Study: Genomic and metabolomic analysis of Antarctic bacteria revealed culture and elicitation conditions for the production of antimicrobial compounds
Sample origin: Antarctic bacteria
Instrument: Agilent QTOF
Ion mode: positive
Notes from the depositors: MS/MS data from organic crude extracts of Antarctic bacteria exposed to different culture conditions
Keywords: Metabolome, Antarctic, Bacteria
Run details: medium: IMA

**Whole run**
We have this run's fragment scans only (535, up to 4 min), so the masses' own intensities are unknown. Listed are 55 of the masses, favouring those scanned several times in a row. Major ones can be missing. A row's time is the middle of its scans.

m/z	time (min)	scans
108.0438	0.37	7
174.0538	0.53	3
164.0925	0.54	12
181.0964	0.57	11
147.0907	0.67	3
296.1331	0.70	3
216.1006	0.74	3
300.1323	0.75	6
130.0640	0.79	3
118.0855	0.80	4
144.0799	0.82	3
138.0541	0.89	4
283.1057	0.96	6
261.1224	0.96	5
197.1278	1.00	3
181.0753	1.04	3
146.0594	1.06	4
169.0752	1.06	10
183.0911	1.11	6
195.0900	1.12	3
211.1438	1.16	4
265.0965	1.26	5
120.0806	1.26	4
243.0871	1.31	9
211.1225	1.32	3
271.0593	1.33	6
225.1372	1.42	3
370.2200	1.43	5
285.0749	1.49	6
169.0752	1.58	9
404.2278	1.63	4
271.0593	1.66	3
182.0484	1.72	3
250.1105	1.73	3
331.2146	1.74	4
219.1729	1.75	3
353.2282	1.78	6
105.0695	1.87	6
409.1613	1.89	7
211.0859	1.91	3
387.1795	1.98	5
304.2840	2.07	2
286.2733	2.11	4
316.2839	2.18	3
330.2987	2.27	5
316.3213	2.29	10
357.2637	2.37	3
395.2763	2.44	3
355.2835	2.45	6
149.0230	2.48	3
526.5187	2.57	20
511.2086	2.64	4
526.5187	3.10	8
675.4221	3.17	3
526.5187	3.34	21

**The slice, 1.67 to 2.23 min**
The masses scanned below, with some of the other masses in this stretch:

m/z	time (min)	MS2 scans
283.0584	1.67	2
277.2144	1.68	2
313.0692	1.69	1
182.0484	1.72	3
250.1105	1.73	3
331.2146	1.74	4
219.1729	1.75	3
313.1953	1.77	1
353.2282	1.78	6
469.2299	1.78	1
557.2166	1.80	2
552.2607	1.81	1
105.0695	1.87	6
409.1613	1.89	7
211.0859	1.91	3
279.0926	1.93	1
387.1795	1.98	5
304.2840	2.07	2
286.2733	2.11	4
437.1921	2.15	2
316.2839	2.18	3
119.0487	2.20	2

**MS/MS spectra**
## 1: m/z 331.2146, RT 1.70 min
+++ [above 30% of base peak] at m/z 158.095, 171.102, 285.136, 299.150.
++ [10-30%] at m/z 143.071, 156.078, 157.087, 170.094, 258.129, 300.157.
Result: [M]+ of C23H27N2; best candidate, uncertain: CN1C(=CC2=[N+](C)c3ccccc3C2(C)C)C(C)(C)c2ccccc21. Much of the strong signal is not assigned to this ion.

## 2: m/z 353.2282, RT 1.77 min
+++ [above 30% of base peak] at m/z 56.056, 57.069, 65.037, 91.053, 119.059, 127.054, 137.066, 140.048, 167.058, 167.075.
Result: Tentative composition C20H33O5+. This scan alone may not settle the call. Much of the strong signal is not assigned to this ion.

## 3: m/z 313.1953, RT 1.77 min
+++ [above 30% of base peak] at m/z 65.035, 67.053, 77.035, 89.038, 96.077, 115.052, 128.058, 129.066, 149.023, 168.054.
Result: Unassigned.

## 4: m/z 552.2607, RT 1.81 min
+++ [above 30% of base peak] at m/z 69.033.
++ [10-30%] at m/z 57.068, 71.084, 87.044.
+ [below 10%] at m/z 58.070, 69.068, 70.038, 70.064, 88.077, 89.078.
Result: Low-mass fragments fit 88.077 C4H10NO+, 87.044 C4H7O2+, 71.084 C5H11+, 70.064 C4H8N+, 57.068 C4H9+. Candidate ion formulas, none certain: C24H42NO13+, score 0.24.

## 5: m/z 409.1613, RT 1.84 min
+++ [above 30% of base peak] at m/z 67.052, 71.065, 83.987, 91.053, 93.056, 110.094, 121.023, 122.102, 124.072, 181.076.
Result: Not annotated.

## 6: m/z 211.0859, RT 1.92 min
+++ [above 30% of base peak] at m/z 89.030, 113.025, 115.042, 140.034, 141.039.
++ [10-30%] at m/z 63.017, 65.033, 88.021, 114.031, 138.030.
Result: Tentative composition C13H11N2O+. This scan alone may not settle the call. Much of the strong signal is not assigned to this ion.

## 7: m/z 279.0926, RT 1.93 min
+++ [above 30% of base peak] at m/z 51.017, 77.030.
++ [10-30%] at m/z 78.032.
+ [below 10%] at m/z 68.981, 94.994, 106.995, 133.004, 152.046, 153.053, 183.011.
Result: Tentative composition C18H16OP+. This scan alone may not settle the call. Much of the strong signal is not assigned to this ion.

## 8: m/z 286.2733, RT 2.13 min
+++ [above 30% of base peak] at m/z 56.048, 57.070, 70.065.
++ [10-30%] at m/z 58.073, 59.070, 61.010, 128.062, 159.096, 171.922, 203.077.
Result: Likely formula C17H35NO2 ([M+H]+, ion C17H36NO2+).
Peak formulas, by exact mass:
56.048 C3H6N+
57.070 C4H9+
70.065 C4H8N+

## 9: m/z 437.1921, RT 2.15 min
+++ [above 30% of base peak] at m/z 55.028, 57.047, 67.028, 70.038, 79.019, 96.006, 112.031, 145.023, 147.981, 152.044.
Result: Tentative composition C24H30NaO6+. This scan alone may not settle the call. Much of the strong signal is not assigned to this ion.

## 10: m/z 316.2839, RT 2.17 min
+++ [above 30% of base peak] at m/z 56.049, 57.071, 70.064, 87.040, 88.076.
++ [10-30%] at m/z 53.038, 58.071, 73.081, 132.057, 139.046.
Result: Tentative composition C18H38NO3+.
Possible structures for C18H37NO3 [M+H]+ (probability):
CCCCCCCCCCCCCCNC(C(=O)O)C(C)O, p=13%
2-[2-hydroxyethyl(tetradecyl)amino]acetic acid, CCCCCCCCCCCCCCN(CCO)CC(=O)O, p=8%
none of these, p=79%
Peak formulas, by exact mass:
53.038 C4H5+
56.049 C3H6N+
57.071 C4H9+
70.064 C4H8N+
88.076 C4H10NO+

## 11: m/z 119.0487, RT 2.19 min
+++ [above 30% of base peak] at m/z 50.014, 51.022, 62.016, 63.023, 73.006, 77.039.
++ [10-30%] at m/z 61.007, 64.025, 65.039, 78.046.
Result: Composition C8H7O+; not identified further.
Peak formulas, by exact mass:
51.022 C4H3+ (loss of C4H4O)
63.023 C5H3+ (loss of C3H4O)
65.039 C5H5+ (loss of C3H2O)
77.039 C6H5+ (loss of C2H2O)

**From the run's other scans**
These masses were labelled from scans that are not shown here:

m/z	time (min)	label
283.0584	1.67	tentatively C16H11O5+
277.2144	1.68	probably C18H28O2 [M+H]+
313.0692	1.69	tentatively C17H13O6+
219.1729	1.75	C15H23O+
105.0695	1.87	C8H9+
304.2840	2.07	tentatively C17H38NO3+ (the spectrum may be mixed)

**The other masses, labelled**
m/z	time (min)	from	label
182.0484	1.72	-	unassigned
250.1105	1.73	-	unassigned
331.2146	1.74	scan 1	tentatively CN1C(=CC2=[N+](C)c3ccccc3C2(C)C)C(C)(C)c2ccccc21, C23H27N2 [M]+ (the spectrum may be mixed), usually a lab contaminant
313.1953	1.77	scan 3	unassigned
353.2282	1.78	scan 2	tentatively C20H33O5+ (the spectrum may be mixed)
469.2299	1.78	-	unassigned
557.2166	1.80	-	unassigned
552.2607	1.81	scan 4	unassigned
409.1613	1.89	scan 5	unassigned
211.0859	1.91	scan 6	tentatively C13H11N2O+ (the spectrum may be mixed)
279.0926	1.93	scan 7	tentatively C18H16OP+ (the spectrum may be mixed)
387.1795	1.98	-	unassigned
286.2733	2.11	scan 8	probably C17H35NO2 [M+H]+
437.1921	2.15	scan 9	tentatively C24H30NaO6+ (the spectrum may be mixed)
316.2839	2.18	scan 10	tentatively C18H38NO3+
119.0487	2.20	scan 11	C8H7O+